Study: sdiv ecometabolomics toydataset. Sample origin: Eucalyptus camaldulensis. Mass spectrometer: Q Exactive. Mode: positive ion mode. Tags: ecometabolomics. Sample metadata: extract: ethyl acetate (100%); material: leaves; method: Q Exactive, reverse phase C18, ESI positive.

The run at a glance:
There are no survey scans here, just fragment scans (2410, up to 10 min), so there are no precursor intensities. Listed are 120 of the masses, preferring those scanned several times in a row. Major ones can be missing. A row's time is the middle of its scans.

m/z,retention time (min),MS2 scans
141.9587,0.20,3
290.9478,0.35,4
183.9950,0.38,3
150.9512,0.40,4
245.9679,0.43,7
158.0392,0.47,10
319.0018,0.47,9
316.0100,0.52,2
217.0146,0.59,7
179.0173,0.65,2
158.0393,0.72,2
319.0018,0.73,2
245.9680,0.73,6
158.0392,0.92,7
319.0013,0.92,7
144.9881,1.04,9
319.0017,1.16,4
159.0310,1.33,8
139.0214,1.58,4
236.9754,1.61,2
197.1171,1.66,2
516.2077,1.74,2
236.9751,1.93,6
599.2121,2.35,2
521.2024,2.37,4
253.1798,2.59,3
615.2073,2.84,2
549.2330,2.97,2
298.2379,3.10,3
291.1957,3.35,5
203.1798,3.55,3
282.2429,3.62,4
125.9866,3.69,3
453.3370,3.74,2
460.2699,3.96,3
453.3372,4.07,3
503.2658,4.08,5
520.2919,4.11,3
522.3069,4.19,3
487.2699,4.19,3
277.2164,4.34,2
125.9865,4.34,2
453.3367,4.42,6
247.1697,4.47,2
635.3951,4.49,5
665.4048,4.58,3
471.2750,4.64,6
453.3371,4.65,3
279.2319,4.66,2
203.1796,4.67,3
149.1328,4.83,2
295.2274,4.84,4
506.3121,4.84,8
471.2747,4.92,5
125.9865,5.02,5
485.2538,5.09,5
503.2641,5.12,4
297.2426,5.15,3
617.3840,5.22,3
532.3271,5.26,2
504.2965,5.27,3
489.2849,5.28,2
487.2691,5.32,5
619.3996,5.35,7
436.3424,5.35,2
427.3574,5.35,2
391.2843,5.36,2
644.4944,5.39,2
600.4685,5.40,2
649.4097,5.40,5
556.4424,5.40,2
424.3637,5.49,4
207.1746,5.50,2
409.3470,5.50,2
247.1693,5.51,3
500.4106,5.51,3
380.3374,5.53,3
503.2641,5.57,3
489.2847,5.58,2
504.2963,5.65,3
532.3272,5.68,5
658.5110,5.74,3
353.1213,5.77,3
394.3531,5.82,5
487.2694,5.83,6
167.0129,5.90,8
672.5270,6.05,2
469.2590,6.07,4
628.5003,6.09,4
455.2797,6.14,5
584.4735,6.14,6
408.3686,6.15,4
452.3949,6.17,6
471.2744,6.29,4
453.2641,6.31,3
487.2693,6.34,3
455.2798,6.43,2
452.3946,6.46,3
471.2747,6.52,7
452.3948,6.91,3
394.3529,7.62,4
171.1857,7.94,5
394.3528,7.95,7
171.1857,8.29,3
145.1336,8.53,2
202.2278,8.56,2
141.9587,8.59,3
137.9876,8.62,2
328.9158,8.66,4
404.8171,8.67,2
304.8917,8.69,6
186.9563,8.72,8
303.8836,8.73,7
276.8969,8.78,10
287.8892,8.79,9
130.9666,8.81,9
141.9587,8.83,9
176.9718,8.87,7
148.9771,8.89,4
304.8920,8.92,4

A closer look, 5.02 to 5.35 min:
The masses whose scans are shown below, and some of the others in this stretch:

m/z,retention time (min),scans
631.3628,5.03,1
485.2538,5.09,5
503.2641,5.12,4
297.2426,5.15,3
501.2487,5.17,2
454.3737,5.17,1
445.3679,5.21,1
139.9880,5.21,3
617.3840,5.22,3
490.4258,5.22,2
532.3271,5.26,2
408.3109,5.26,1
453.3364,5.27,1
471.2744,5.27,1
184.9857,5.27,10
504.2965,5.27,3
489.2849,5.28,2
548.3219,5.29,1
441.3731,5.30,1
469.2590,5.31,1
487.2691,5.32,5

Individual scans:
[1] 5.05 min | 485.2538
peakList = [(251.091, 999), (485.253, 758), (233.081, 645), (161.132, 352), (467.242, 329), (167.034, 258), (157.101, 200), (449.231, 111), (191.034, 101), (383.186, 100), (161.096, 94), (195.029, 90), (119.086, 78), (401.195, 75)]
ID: Composition C28H37O7+; not identified further. (p = 0.99).
Peaks: 119.086 C9H11+; 157.101 C12H13+; 161.096 C11H13O+; 161.132 C12H17+; 167.034 C8H7O4+; 191.034 C10H7O4+; 195.029 C9H7O5+; 233.081 C13H13O4+; 251.091 C13H15O5+; 383.186 C23H27O5+ loss of C5H10O2; 401.195 C23H29O6+ loss of C5H8O; 467.242 C28H35O6+ loss of H2O; 485.253 precursor

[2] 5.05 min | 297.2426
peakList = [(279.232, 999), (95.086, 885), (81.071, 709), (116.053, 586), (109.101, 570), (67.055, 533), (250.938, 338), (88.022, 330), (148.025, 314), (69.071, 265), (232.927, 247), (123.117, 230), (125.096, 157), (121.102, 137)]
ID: Composition C18H33O3+; not identified further. (p = 1.00).
Peaks: 67.055 C5H7+; 69.071 C5H9+; 81.071 C6H9+; 95.086 C7H11+; 109.101 C8H13+ loss of C10H20O3; 121.102 C9H13+ loss of C9H20O3; 123.117 C9H15+ loss of C9H18O3; 125.096 C8H13O+ loss of C10H20O2; 279.232 C18H31O2+ loss of H2O

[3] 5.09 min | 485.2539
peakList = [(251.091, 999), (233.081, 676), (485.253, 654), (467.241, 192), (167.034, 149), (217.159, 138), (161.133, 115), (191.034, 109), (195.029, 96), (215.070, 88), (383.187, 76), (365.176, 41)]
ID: Composition C28H37O7+; not identified further. (p = 0.99).
Peaks: 161.133 C12H17+; 167.034 C8H7O4+; 191.034 C10H7O4+; 195.029 C9H7O5+; 215.070 C13H11O3+; 217.159 C15H21O+; 233.081 C13H13O4+; 251.091 C13H15O5+; 365.176 C23H25O4+ loss of C5H12O3; 383.187 C23H27O5+ loss of C5H10O2; 485.253 precursor

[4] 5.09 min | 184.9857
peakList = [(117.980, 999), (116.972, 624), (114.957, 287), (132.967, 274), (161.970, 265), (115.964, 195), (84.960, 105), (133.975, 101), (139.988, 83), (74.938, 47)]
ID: Likely inorganic or metal-containing ion. (p = 0.80)

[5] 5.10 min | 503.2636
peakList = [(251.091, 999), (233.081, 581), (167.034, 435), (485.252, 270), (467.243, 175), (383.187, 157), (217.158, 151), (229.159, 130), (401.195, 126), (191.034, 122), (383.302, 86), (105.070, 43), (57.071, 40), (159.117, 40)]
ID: Composition C28H39O8+; not identified further. (p = 0.99).
Peaks: 57.071 C4H9+; 105.070 C8H9+; 159.117 C12H15+; 167.034 C8H7O4+; 191.034 C10H7O4+; 229.159 C16H21O+; 233.081 C13H13O4+; 251.091 C13H15O5+; 383.187 C23H27O5+ loss of C5H12O3; 467.243 C28H35O6+ loss of 2 H2O

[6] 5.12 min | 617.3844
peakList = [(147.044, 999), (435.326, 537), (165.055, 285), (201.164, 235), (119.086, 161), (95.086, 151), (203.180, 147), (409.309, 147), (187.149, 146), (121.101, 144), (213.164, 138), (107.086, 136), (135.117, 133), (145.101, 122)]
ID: Likely formula C39H52O6 ([M+H]+, ion C39H53O6+). (p = 0.85).
Peaks: 95.086 C7H11+; 107.086 C8H11+; 119.086 C9H11+; 121.101 C9H13+; 135.117 C10H15+; 145.101 C11H13+; 147.044 C9H7O2+; 165.055 C9H9O3+; 187.149 C14H19+; 201.164 C15H21+; 203.180 C15H23+; 213.164 C16H21+; 435.326 C30H43O2+ loss of C9H10O4

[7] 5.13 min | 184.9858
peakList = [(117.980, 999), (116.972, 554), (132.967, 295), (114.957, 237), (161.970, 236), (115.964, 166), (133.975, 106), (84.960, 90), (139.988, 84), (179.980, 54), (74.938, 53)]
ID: Likely inorganic or metal-containing ion. (p = 0.80)

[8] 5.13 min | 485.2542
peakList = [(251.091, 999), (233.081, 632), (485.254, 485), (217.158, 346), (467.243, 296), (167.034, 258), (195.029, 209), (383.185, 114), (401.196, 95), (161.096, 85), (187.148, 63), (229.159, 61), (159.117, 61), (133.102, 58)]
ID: Composition C28H37O7+; not identified further. (p = 0.99).
Peaks: 133.102 C10H13+; 159.117 C12H15+; 161.096 C11H13O+; 167.034 C8H7O4+; 187.148 C14H19+; 195.029 C9H7O5+; 217.158 C15H21O+; 229.159 C16H21O+; 233.081 C13H13O4+; 251.091 C13H15O5+; 383.185 C23H27O5+ loss of C5H10O2; 401.196 C23H29O6+ loss of C5H8O; 467.243 C28H35O6+ loss of H2O; 485.254 precursor

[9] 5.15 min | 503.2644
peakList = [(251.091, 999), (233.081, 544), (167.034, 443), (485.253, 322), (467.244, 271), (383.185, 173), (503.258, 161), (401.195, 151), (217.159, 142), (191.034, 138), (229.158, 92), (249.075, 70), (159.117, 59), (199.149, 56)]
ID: Composition C28H39O8+; not identified further. (p = 0.99). Class: Prenol lipids.
Peaks: 159.117 C12H15+; 167.034 C8H7O4+; 191.034 C10H7O4+; 199.149 C15H19+; 217.159 C15H21O+; 233.081 C13H13O4+; 249.075 C13H13O5+; 251.091 C13H15O5+; 383.185 C23H27O5+ loss of C5H12O3; 401.195 C23H29O6+ loss of C5H10O2; 467.244 C28H35O6+ loss of 2 H2O; 485.253 C28H37O7+ loss of H2O

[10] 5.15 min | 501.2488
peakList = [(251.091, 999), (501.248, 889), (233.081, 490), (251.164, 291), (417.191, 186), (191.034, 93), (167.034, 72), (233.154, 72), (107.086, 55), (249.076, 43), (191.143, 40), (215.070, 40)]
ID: Composition C28H37O8+; not identified further. (p = 0.97).
Peaks: 107.086 C8H11+; 167.034 C8H7O4+; 191.034 C10H7O4+; 191.143 C13H19O+; 215.070 C13H11O3+; 233.081 C13H13O4+; 233.154 C15H21O2+; 249.076 C13H13O5+; 251.091 C13H15O5+; 251.164 C15H23O3+; 417.191 C23H29O7+ loss of C5H8O; 501.248 precursor

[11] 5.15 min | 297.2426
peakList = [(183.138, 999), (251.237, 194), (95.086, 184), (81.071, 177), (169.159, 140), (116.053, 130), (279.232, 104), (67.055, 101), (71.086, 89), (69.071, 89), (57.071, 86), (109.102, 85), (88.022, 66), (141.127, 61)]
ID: Composition C18H33O3+; not identified further. (p = 1.00).
Peaks: 57.071 C4H9+; 67.055 C5H7+; 69.071 C5H9+; 71.086 C5H11+; 81.071 C6H9+; 95.086 C7H11+; 109.102 C8H13+ loss of C10H20O3; 141.127 C9H17O+ loss of C9H16O2; 169.159 C11H21O+ loss of C7H12O2; 183.138 C11H19O2+ loss of C7H14O; 251.237 C17H31O+ loss of CH2O2; 279.232 C18H31O2+ loss of H2O

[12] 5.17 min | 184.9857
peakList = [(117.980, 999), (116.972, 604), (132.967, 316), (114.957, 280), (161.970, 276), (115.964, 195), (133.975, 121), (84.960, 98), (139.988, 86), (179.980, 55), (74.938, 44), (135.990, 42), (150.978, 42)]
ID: Likely inorganic or metal-containing ion. (p = 0.80)

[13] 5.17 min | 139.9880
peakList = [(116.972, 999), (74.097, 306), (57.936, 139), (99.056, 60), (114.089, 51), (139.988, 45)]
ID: Likely inorganic or metal-containing ion. This scan alone may not settle the call. (p = 0.78)

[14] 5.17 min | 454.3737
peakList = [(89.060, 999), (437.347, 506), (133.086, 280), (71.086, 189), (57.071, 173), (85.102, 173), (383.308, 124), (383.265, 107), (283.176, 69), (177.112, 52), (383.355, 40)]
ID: Tentatively CCCCCCCCCCCOCCOCCOCCOCCOCCOCCO or a related isomer (C23H48O7, [M+NH4]+). (p = 0.65).
Peaks: 57.071 C4H9+; 71.086 C5H11+; 85.102 C6H13+; 89.060 C4H9O2+; 133.086 C6H13O3+; 177.112 C8H17O4+; 283.176 C12H27O7+ loss of C11H25N; 437.347 C23H49O7+ loss of NH3

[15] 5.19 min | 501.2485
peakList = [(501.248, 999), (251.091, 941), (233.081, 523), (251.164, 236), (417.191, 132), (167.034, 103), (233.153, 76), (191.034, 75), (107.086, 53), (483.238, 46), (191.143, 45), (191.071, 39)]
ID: Composition C28H37O8+; not identified further. (p = 0.97).
Peaks: 107.086 C8H11+; 167.034 C8H7O4+; 191.034 C10H7O4+; 191.071 C11H11O3+; 191.143 C13H19O+; 233.081 C13H13O4+; 233.153 C15H21O2+; 251.091 C13H15O5+; 251.164 C15H23O3+; 417.191 C23H29O7+ loss of C5H8O; 483.238 C28H35O7+ loss of H2O; 501.248 precursor

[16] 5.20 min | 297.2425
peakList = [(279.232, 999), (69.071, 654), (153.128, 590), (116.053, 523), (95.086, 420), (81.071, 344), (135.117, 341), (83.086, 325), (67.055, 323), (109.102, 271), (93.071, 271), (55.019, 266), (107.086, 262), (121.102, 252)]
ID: Composition C18H33O3+; not identified further. (p = 1.00).
Peaks: 55.019 C3H3O+; 67.055 C5H7+; 69.071 C5H9+; 81.071 C6H9+; 83.086 C6H11+; 93.071 C7H9+; 95.086 C7H11+; 107.086 C8H11+ loss of C10H22O3; 109.102 C8H13+ loss of C10H20O3; 121.102 C9H13+ loss of C9H20O3; 135.117 C10H15+ loss of C8H18O3; 153.128 C10H17O+ loss of C8H16O2; 279.232 C18H31O2+ loss of H2O

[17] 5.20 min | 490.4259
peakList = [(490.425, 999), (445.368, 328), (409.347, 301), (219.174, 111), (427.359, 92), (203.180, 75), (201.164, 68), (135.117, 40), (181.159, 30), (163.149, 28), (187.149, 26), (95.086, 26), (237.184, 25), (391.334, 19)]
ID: Composition C31H56NO3+; not identified further. (p = 0.91).
Peaks: 95.086 C7H11+; 135.117 C10H15+; 163.149 C12H19+; 181.159 C12H21O+; 187.149 C14H19+; 201.164 C15H21+; 203.180 C15H23+; 219.174 C15H23O+; 409.347 C29H45O+; 427.359 C29H47O2+; 445.368 C29H49O3+ loss of C2H7N; 490.425 precursor

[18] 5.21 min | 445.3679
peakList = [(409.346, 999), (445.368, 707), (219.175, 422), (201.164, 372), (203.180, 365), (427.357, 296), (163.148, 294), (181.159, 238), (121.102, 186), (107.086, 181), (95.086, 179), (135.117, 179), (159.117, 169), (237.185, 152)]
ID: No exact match. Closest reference: Panaxadiol, CC1(C)CCCC(C)(C2CCC3(C)C2C(O)CC2C4(C)CCC(O)C(C)(C)C4CCC23C)O1 ([M+H-H2O]+ 443.3884), shifted by +1.9793 (+O -CH2). Ion formula C29H49O3+. Treat the relationship as a lead only.
Peaks: 95.086 C7H11+; 107.086 C8H11+; 121.102 C9H13+; 135.117 C10H15+; 159.117 C12H15+; 163.148 C12H19+; 201.164 C15H21+; 203.180 C15H23+; 219.175 C15H23O+; 237.185 C15H25O2+; 409.346 C29H45O+ loss of 2 H2O; 427.357 C29H47O2+ loss of H2O; 445.368 precursor

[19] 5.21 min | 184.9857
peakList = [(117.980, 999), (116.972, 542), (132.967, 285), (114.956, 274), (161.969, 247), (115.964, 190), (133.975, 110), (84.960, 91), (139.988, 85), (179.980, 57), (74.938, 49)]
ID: Likely inorganic or metal-containing ion. (p = 0.80)

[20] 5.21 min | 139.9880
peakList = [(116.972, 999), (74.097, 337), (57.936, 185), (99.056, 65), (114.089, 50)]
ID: Likely inorganic or metal-containing ion. This scan alone may not settle the call. (p = 0.78)

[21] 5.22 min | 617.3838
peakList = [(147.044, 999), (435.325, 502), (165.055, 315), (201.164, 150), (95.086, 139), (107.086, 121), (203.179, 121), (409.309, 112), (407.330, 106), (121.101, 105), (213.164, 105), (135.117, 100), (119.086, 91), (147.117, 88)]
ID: Likely formula C39H52O6 ([M+H]+, ion C39H53O6+). (p = 0.84).
Peaks: 95.086 C7H11+; 107.086 C8H11+; 119.086 C9H11+; 121.101 C9H13+; 135.117 C10H15+; 147.044 C9H7O2+; 147.117 C11H15+; 165.055 C9H9O3+; 201.164 C15H21+; 203.179 C15H23+; 213.164 C16H21+; 407.330 C29H43O+

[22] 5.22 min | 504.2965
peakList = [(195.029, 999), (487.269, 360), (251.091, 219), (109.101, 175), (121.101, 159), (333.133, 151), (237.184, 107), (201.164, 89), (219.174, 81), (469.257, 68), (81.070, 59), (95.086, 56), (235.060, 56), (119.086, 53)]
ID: Likely formula C28H38O7 ([M+NH4]+, ion C28H42NO7+). (p = 0.95).
Peaks: 81.070 C6H9+; 95.086 C7H11+; 109.101 C8H13+; 119.086 C9H11+; 121.101 C9H13+; 195.029 C9H7O5+; 201.164 C15H21+; 219.174 C15H23O+; 235.060 C12H11O5+; 237.184 C15H25O2+; 251.091 C13H15O5+; 333.133 C18H21O6+ loss of C10H21NO; 487.269 C28H39O7+ loss of NH3
Ranked candidates for C28H38O7 [M+NH4]+: 0.19 Macrocarpal N, CC(=O)CCC1C(C2C(=O)CCC2(C)C(CC(C)C)c2c(O)c(C=O)c(O)c(C=O)c2O)C1(C)C; 0.81 not listed

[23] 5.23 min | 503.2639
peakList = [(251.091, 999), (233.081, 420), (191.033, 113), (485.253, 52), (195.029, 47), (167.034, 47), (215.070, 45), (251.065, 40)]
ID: Composition C28H39O8+; not identified further. (p = 0.99).
Peaks: 167.034 C8H7O4+; 191.033 C10H7O4+; 195.029 C9H7O5+; 215.070 C13H11O3+; 233.081 C13H13O4+; 251.091 C13H15O5+; 485.253 C28H37O7+ loss of H2O

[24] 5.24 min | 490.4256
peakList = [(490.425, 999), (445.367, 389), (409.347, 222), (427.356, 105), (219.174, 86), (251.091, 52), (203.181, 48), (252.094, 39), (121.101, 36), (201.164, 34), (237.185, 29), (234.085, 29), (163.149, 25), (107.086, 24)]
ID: Composition C31H56NO3+; not identified further. (p = 0.91).
Peaks: 107.086 C8H11+; 121.101 C9H13+; 163.149 C12H19+; 201.164 C15H21+; 203.181 C15H23+; 219.174 C15H23O+; 237.185 C15H25O2+; 409.347 C29H45O+; 427.356 C29H47O2+; 445.367 C29H49O3+ loss of C2H7N; 490.425 precursor

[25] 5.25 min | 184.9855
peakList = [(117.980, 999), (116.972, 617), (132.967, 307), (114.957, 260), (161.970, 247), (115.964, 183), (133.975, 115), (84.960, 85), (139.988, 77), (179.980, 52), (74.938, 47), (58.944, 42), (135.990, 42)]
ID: Likely inorganic or metal-containing ion. (p = 0.80)

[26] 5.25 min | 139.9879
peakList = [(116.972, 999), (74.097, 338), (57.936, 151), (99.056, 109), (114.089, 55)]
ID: Likely inorganic or metal-containing ion. This scan alone may not settle the call. (p = 0.78)

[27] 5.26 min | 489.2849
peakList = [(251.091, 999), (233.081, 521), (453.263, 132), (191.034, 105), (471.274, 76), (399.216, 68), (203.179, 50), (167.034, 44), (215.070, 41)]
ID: Composition C28H41O7+; not identified further. (p = 0.99).
Peaks: 167.034 C8H7O4+; 191.034 C10H7O4+; 203.179 C15H23+; 215.070 C13H11O3+; 233.081 C13H13O4+; 251.091 C13H15O5+; 399.216 C24H31O5+ loss of C4H10O2; 453.263 C28H37O5+ loss of 2 H2O; 471.274 C28H39O6+ loss of H2O

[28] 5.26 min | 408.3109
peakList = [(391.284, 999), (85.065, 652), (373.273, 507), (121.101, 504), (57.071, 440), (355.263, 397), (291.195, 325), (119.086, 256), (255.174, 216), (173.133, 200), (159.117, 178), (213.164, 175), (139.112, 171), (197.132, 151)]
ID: Likely formula C24H38O4 ([M+NH4]+, ion C24H42NO4+). (p = 0.98).
Peaks: 57.071 C4H9+; 85.065 C5H9O+; 119.086 C9H11+; 121.101 C9H13+; 139.112 C9H15O+; 159.117 C12H15+; 173.133 C13H17+; 197.132 C15H17+; 213.164 C16H21+; 291.195 C18H27O3+ loss of C6H15NO; 355.263 C24H35O2+ loss of 2 H2O + NH3; 373.273 C24H37O3+ loss of H2O + NH3; 391.284 C24H39O4+ loss of NH3

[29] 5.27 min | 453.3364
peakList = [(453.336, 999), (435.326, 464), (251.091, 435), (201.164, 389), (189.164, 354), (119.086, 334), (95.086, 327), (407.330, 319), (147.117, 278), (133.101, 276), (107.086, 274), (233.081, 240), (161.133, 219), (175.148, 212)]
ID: Composition C30H45O3+; not identified further. (p = 1.00). Class: Prenol lipids.
Peaks: 95.086 C7H11+; 107.086 C8H11+; 119.086 C9H11+; 133.101 C10H13+; 147.117 C11H15+; 161.133 C12H17+; 175.148 C13H19+; 189.164 C14H21+; 201.164 C15H21+; 407.330 C29H43O+ loss of CH2O2; 435.326 C30H43O2+ loss of H2O; 453.336 precursor

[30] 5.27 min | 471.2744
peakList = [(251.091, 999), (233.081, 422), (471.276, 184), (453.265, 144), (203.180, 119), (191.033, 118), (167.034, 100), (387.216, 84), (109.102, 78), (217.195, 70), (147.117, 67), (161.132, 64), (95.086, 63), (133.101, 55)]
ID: Composition C28H39O6+; not identified further. (p = 1.00).
Peaks: 95.086 C7H11+; 109.102 C8H13+; 133.101 C10H13+; 147.117 C11H15+; 161.132 C12H17+; 167.034 C8H7O4+; 191.033 C10H7O4+; 203.180 C15H23+; 217.195 C16H25+; 233.081 C13H13O4+; 251.091 C13H15O5+; 387.216 C23H31O5+ loss of C5H8O; 453.265 C28H37O5+ loss of H2O; 471.276 precursor

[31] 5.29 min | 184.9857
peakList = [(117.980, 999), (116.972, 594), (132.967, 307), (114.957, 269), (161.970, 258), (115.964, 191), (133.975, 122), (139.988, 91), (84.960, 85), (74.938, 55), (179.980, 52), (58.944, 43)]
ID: Likely inorganic or metal-containing ion. (p = 0.80)

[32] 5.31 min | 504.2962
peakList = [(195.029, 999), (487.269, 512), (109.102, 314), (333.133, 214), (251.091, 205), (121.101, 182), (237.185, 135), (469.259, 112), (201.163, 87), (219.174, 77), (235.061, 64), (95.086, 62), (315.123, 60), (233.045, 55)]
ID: Likely formula C28H38O7 ([M+NH4]+, ion C28H42NO7+). (p = 0.95).
Peaks: 95.086 C7H11+; 109.102 C8H13+; 121.101 C9H13+; 195.029 C9H7O5+; 201.163 C15H21+; 219.174 C15H23O+; 233.045 C12H9O5+; 235.061 C12H11O5+; 237.185 C15H25O2+; 251.091 C13H15O5+; 315.123 C18H19O5+ loss of C10H23NO2; 333.133 C18H21O6+ loss of C10H21NO; 469.259 C28H37O6+ loss of H2O + NH3; 487.269 C28H39O7+ loss of NH3
Ranked candidates for C28H38O7 [M+NH4]+: 0.19 Macrocarpal N, CC(=O)CCC1C(C2C(=O)CCC2(C)C(CC(C)C)c2c(O)c(C=O)c(O)c(C=O)c2O)C1(C)C; 0.81 not listed

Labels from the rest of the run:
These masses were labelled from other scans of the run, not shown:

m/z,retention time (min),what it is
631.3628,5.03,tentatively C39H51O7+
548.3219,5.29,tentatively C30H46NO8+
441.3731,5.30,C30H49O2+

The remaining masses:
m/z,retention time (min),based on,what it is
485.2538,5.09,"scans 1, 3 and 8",C28H37O7+
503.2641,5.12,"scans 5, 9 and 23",C28H39O8+
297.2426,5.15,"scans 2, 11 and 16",C18H33O3+
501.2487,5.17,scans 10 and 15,C28H37O8+
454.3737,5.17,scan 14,"tentatively CCCCCCCCCCCOCCOCCOCCOCCOCCOCCO or an isomer, C23H48O7 [M+NH4]+, usually a lab contaminant"
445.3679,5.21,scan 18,C29H49O3+
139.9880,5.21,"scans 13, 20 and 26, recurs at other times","probably an inorganic or metal-containing ion (perhaps background, or a peak's tail)"
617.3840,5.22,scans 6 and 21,probably C39H52O6 [M+H]+
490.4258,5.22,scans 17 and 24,C31H56NO3+
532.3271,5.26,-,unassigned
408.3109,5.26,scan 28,probably C24H38O4 [M+NH4]+
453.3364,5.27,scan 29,C30H45O3+
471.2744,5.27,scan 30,C28H39O6+
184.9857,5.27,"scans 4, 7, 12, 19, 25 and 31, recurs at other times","probably an inorganic or metal-containing ion (perhaps background, or a peak's tail)"
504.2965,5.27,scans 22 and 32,probably C28H38O7 [M+NH4]+
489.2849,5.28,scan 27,C28H41O7+
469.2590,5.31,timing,probably [M+H-H2O]+ of the molecule that gives 504.2965 (C28H38O7)
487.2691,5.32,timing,probably [M+H]+ of the molecule that gives 504.2965 (C28H38O7)

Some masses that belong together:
- At 5.27 min, 3 masses probably come from one molecule, C28H38O7: 504.2965 [M+NH4]+, 487.2691 [M+H]+ and 469.2590 [M+H-H2O]+.